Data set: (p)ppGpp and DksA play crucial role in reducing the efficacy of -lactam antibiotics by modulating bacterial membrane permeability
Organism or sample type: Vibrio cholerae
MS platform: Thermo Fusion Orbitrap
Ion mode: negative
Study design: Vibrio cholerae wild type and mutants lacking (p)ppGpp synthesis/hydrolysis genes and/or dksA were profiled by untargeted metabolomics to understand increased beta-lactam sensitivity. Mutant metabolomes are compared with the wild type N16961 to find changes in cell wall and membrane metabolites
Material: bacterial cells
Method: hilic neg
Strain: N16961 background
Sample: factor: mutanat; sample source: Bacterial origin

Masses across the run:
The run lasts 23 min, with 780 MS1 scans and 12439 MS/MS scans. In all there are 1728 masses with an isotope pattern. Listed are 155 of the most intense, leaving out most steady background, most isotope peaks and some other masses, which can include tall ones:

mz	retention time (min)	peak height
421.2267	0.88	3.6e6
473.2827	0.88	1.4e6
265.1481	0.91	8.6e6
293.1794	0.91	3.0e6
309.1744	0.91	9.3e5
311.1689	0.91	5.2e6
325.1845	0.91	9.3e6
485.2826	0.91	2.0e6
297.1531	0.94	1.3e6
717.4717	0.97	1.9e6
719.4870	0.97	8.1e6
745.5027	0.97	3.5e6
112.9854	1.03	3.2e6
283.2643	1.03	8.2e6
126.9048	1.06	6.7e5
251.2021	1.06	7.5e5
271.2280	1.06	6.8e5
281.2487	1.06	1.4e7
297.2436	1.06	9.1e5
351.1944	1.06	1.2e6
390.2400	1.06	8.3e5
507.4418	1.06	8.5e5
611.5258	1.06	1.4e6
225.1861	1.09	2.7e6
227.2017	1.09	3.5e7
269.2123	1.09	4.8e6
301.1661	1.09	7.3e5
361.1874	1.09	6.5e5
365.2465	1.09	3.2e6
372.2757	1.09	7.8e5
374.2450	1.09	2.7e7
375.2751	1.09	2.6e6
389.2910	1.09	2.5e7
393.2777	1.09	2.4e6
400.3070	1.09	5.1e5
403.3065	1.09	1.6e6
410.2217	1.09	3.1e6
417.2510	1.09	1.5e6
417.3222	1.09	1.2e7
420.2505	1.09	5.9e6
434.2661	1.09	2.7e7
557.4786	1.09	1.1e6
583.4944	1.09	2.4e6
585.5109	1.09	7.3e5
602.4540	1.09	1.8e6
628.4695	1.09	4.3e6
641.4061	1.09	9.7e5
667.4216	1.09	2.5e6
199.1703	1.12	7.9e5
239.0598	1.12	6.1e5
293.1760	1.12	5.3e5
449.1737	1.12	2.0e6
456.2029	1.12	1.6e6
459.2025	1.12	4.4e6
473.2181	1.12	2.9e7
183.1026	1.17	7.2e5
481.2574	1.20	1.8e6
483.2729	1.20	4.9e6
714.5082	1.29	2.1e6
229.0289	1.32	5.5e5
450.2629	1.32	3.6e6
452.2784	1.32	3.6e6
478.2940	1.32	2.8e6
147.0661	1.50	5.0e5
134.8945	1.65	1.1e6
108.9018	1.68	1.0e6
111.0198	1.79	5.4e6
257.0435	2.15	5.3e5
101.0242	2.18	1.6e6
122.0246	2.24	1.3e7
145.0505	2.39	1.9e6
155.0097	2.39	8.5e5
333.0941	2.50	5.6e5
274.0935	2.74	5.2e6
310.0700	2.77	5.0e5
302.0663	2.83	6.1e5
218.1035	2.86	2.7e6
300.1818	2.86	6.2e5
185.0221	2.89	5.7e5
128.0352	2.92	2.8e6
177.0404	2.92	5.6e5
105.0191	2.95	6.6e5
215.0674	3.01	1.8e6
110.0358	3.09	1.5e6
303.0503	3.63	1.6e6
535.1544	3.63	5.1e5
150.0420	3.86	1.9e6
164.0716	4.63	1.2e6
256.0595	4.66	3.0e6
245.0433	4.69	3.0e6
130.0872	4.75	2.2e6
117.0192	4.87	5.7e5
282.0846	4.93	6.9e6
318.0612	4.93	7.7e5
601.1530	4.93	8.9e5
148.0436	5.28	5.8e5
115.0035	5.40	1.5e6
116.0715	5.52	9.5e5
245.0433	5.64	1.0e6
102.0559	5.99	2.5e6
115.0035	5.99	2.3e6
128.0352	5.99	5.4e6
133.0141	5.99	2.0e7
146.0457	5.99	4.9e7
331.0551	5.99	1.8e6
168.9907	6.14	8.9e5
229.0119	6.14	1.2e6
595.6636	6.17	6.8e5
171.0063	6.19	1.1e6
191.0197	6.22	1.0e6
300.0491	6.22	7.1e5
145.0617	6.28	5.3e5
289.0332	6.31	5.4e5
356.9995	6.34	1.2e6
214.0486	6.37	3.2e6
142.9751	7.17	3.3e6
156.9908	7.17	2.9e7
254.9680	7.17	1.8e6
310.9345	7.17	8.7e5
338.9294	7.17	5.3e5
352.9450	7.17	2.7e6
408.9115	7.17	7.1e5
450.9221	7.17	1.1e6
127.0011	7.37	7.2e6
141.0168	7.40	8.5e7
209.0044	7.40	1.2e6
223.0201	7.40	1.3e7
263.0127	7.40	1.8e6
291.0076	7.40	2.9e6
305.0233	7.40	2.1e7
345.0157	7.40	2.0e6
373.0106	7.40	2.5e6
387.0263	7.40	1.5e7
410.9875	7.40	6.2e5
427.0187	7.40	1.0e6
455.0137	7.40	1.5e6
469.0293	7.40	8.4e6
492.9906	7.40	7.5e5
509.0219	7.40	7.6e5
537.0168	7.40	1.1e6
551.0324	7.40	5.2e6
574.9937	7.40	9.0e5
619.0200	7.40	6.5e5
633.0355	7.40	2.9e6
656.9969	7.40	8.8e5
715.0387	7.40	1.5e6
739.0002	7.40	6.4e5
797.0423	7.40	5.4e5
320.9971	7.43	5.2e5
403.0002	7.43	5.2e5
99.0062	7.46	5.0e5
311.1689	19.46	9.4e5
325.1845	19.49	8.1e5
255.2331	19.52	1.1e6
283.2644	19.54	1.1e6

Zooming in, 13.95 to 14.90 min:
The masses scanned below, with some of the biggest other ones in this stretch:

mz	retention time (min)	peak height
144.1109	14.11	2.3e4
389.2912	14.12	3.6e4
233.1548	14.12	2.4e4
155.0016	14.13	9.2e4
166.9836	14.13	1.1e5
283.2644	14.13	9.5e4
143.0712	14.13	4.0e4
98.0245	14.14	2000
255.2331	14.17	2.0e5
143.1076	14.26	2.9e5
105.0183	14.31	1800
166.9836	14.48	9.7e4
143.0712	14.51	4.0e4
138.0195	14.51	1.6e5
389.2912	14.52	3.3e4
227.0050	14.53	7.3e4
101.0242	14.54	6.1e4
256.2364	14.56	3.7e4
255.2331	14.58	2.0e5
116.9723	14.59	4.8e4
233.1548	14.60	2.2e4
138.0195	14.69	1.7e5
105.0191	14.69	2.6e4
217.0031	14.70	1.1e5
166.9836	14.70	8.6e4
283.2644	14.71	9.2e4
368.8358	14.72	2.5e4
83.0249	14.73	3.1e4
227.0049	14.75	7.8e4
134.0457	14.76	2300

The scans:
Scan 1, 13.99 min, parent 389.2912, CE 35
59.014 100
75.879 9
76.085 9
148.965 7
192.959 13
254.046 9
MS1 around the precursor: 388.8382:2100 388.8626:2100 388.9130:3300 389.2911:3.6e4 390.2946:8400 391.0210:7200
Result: Tentative composition C21H41O6-. Confidence 0.68.
Peak assignments:
  59.014 C2H3O2-

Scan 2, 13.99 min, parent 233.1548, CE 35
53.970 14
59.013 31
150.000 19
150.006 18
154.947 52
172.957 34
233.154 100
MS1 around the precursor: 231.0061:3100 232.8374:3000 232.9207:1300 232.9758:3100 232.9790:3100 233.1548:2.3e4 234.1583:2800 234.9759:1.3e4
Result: Tentative composition C15H21O2-. A better scan would help confirm this. Much of the strong signal is not assigned to this ion.

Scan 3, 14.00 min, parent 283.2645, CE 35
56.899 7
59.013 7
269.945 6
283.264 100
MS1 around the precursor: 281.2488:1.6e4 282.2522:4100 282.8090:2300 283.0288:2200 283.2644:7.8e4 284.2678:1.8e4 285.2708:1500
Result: Tentative composition C18H35O2-.

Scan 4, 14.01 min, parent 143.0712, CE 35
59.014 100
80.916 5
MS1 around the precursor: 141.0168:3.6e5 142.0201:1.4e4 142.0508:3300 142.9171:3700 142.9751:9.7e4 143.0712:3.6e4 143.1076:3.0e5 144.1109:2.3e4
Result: Likely formula C7H12O3 ([M-H]-, ion C7H11O3-). Confidence 0.83. The spectrum may be mixed.
Peak assignments:
  59.014 C2H3O2-

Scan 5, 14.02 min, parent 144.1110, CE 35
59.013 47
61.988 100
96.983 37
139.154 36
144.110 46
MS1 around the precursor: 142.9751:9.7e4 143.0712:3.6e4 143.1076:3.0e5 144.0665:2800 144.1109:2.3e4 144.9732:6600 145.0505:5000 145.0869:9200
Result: Tentative composition C8H15O2-. The selected precursor is its M+1 isotope peak.

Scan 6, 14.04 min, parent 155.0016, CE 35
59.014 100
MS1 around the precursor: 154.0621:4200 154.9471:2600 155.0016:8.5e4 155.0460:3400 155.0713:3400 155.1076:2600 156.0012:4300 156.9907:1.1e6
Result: Tentative composition C3H7O5S-. This spectrum alone may not be enough to confirm it. Confidence 0.73.
Chance of each structure for C3H8O5S [M-H]-:
  LLQ, O=S(=O)(O)CC(O)CO 0.39
  none of these 0.61
Peak assignments:
  59.014 C2H3O2-

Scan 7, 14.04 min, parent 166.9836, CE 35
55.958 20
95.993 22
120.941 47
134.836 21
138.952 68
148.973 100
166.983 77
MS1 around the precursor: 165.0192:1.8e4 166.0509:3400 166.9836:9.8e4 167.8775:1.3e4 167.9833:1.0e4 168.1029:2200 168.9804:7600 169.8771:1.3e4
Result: Reads as inorganic or metal-containing ion. A better scan would help confirm this. Confidence 0.78.

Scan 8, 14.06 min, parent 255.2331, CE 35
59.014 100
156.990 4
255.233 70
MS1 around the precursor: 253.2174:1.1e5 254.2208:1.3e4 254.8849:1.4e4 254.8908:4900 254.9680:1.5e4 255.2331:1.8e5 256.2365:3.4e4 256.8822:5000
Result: Likely formula C16H32O2 ([M-H]-, ion C16H31O2-). Confidence 0.79.
Chance of each structure for C16H32O2 [M-H]-:
  Palmitic acid, CCCCCCCCCCCCCCCC(=O)O 0.35
  Tetradecyl acetate, CCCCCCCCCCCCCCOC(C)=O 0.11
  none of these 0.54
Peak assignments:
  59.014 C2H3O2-
  255.233 C16H31O2- (precursor)

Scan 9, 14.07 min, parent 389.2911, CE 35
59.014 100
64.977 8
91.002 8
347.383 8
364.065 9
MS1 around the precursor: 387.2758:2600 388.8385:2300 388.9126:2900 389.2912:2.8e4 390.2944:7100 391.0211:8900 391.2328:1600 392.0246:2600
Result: Tentative composition C21H41O6-. Confidence 0.88.
Peak assignments:
  59.014 C2H3O2-

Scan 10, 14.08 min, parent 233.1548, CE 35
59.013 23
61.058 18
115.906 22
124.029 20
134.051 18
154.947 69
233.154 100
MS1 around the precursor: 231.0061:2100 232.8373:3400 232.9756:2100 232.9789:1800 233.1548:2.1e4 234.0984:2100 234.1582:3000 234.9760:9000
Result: Tentative composition C15H21O2-. A better scan would help confirm this. Much of the strong signal is not assigned to this ion.

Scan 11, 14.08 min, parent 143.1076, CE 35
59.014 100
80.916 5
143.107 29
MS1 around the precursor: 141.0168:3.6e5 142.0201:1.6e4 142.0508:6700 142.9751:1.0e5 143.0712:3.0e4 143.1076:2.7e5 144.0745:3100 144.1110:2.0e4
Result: Likely formula C8H16O2 ([M-H]-, ion C8H15O2-). Confidence 0.79.
Chance of each structure for C8H16O2 [M-H]-:
  Hexyl acetate, CCCCCCOC(C)=O 0.14
  octanoate, CCCCCCCC(=O)O 0.10
  none of these 0.76
Peak assignments:
  59.014 C2H3O2-
  143.107 C8H15O2- (precursor)

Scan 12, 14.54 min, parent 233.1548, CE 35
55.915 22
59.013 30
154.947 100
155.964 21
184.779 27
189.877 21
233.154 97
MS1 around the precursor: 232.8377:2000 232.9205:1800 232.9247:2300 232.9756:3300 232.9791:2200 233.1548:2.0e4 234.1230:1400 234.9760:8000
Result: Composition C15H21O2-; not identified further. A better scan would help confirm this. Much of the strong signal is not assigned to this ion.

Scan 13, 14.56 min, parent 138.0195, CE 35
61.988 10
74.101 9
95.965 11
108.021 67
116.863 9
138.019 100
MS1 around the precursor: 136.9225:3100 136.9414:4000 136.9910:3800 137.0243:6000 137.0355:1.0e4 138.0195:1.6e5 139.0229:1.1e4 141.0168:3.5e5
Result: Composition C6H4NO3-; not identified further.

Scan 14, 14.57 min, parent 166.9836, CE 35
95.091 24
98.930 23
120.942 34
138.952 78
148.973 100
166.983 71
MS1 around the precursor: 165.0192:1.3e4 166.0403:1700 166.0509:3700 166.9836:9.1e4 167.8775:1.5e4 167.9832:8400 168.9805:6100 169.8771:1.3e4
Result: Reads as inorganic or metal-containing ion. Confidence 0.65.

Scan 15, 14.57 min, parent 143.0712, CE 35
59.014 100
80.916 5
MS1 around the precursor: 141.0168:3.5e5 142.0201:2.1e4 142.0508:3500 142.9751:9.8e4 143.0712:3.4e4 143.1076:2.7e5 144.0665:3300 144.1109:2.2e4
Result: Likely formula C7H12O3 ([M-H]-, ion C7H11O3-). Confidence 0.70. The spectrum may be mixed.
Peak assignments:
  59.014 C2H3O2-

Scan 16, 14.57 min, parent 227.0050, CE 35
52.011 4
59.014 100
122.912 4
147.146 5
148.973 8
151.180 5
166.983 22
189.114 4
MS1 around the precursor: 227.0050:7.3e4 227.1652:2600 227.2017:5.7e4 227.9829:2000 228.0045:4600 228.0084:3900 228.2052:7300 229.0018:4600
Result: Losses from the precursor: C2H4O2 to 166.983. No formula scored well. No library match.

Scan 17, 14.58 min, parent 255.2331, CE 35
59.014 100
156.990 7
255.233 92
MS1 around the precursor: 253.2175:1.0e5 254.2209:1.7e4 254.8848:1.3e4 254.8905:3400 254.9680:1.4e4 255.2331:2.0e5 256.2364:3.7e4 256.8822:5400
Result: Likely formula C16H32O2 ([M-H]-, ion C16H31O2-). Confidence 0.88.
Chance of each structure for C16H32O2 [M-H]-:
  Tetradecyl acetate, CCCCCCCCCCCCCCOC(C)=O 0.14
  tetradecan-2-yl acetate, CCCCCCCCCCCCC(C)OC(C)=O 0.03
  none of these 0.83
Peak assignments:
  59.014 C2H3O2-
  255.233 C16H31O2- (precursor)

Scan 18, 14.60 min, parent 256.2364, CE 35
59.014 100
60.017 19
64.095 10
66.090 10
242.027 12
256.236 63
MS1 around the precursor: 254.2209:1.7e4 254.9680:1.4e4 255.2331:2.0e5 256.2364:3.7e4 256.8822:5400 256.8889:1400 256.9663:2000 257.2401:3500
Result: Likely formula C16H32O2 ([M-H]-, ion C16H31O2-). The selected precursor is its M+1 isotope peak. Confidence 0.82.

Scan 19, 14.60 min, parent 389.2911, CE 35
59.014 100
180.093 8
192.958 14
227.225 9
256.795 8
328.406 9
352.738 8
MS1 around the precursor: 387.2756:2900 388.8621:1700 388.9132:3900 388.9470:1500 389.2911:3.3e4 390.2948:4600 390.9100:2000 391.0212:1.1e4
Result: Tentative composition C21H41O6-. Confidence 0.59.
Peak assignments:
  59.014 C2H3O2-

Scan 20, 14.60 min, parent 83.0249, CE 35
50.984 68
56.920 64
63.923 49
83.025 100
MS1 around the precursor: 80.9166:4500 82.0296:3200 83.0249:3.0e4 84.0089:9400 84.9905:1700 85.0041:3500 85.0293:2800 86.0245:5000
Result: Tentative composition C3H3N2O-. A better scan would help confirm this. Much of the strong signal is not assigned to this ion.

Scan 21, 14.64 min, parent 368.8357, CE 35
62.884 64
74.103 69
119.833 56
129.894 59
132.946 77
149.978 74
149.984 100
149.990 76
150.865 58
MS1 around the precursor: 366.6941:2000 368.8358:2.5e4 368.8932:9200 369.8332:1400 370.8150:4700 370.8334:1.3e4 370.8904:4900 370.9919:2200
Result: Reads as inorganic or metal-containing ion. Confidence 0.65.

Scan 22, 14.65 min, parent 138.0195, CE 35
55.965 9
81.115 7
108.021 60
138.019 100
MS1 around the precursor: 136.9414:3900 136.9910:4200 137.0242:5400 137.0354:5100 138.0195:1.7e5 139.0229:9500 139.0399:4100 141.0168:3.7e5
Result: Likely formula C6H5NO3 ([M-H]-, ion C6H4NO3-).

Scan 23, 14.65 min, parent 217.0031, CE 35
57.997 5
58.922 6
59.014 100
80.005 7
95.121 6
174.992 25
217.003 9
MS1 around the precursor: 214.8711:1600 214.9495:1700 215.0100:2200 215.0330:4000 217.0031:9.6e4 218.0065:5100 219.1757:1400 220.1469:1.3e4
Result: Losses from the precursor: C2H2O to 174.992. No formula scored well. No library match.

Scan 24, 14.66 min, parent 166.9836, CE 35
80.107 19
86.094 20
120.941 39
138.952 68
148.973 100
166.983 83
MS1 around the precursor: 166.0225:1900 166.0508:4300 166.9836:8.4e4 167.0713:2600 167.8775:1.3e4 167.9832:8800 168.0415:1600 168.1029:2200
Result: Reads as inorganic or metal-containing ion. Confidence 0.65.

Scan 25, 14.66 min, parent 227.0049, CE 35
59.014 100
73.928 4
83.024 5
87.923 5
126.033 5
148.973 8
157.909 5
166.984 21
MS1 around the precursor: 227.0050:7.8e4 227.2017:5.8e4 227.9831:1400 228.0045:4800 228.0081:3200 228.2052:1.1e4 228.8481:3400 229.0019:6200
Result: Losses from the precursor: C2H4O2 to 166.984. Tentative formulas, best first: C6H11O5S2- 0.25. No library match.

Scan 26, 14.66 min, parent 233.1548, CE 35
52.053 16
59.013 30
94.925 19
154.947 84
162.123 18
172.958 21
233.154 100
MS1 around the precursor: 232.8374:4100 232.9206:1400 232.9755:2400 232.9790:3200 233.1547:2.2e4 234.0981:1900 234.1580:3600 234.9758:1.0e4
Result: Tentative composition C15H21O2-. A better scan would help confirm this.

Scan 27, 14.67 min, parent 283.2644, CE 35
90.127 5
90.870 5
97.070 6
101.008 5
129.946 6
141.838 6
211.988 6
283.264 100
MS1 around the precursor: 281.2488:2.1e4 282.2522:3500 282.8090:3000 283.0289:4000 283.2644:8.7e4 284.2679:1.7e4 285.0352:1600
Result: Tentative composition C18H35O2-.

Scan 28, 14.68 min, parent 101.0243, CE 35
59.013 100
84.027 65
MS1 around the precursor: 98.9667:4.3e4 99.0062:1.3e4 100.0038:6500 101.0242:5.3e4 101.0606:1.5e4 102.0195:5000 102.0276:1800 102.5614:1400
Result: Composition C4H5O3-; not identified further. A better scan would help confirm this. Confidence 0.94.
Peak assignments:
  59.013 C2H3O2-

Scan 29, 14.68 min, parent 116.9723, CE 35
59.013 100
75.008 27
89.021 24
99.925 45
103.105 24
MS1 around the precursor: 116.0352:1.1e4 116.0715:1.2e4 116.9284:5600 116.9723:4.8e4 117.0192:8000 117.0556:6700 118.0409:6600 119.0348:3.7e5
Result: No formula scored well. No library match.

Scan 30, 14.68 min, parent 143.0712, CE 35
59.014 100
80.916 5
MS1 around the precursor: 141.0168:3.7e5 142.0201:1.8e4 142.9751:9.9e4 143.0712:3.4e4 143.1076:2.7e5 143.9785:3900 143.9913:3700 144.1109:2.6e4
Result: Likely formula C7H12O3 ([M-H]-, ion C7H11O3-). Confidence 0.89. The spectrum may be mixed.
Peak assignments:
  59.014 C2H3O2-

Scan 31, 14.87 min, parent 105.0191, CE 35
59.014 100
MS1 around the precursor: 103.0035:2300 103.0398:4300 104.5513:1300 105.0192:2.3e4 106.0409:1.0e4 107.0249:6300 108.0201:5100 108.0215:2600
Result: Composition C3H5O4-; not identified further. A better scan would help confirm this. Confidence 0.98.
Peak assignments:
  59.014 C2H3O2-

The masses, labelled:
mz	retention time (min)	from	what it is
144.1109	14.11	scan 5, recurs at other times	perhaps an isotope peak of C8H15O2- (perhaps background, or a peak's tail)
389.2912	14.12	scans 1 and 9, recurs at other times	tentatively C21H41O6- (perhaps background, or a peak's tail)
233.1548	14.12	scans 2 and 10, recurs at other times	tentatively C15H21O2- (the spectrum may be mixed) (perhaps background, or a peak's tail)
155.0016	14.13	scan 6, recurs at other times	tentatively C3H7O5S- (perhaps background, or a peak's tail)
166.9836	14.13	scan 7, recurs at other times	probably an inorganic or metal-containing ion (perhaps background, or a peak's tail)
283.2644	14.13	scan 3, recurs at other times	tentatively C18H35O2- (perhaps background, or a peak's tail)
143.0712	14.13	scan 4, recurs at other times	probably C7H12O3 [M-H]- (the spectrum may be mixed) (perhaps background, or a peak's tail)
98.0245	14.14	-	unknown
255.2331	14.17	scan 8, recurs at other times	probably C16H32O2 [M-H]- (perhaps background, or a peak's tail)
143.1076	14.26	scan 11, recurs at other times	probably C8H16O2 [M-H]- (perhaps background, or a peak's tail)
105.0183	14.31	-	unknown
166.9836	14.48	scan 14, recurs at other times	probably an inorganic or metal-containing ion (perhaps background, or a peak's tail)
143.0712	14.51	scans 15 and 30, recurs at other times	probably C7H12O3 [M-H]- (the spectrum may be mixed) (perhaps background, or a peak's tail)
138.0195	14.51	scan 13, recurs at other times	probably C6H4NO3- (perhaps background, or a peak's tail)
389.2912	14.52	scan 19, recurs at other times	tentatively C21H41O6- (perhaps background, or a peak's tail)
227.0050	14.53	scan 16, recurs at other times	unknown (perhaps background, or a peak's tail)
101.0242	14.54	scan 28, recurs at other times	probably C4H5O3- (perhaps background, or a peak's tail)
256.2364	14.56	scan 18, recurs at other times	perhaps an isotope peak of C16H31O2- (perhaps background, or a peak's tail)
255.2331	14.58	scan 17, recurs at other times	probably C16H32O2 [M-H]- (perhaps background, or a peak's tail)
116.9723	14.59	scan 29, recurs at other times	unknown (perhaps background, or a peak's tail)
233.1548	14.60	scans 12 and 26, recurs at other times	probably C15H21O2- (the spectrum may be mixed) (perhaps background, or a peak's tail)
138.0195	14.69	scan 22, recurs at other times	probably C6H5NO3 [M-H]- (perhaps background, or a peak's tail)
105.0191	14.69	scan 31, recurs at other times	probably C3H5O4- (perhaps background, or a peak's tail)
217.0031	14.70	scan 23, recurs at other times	unknown (perhaps background, or a peak's tail)
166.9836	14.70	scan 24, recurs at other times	probably an inorganic or metal-containing ion (perhaps background, or a peak's tail)
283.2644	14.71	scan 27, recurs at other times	tentatively C18H35O2- (perhaps background, or a peak's tail)
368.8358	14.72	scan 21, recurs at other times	probably an inorganic or metal-containing ion (perhaps background, or a peak's tail)
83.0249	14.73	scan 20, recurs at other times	tentatively C3H3N2O- (the spectrum may be mixed) (perhaps background, or a peak's tail)
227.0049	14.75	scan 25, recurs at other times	unknown (perhaps background, or a peak's tail)
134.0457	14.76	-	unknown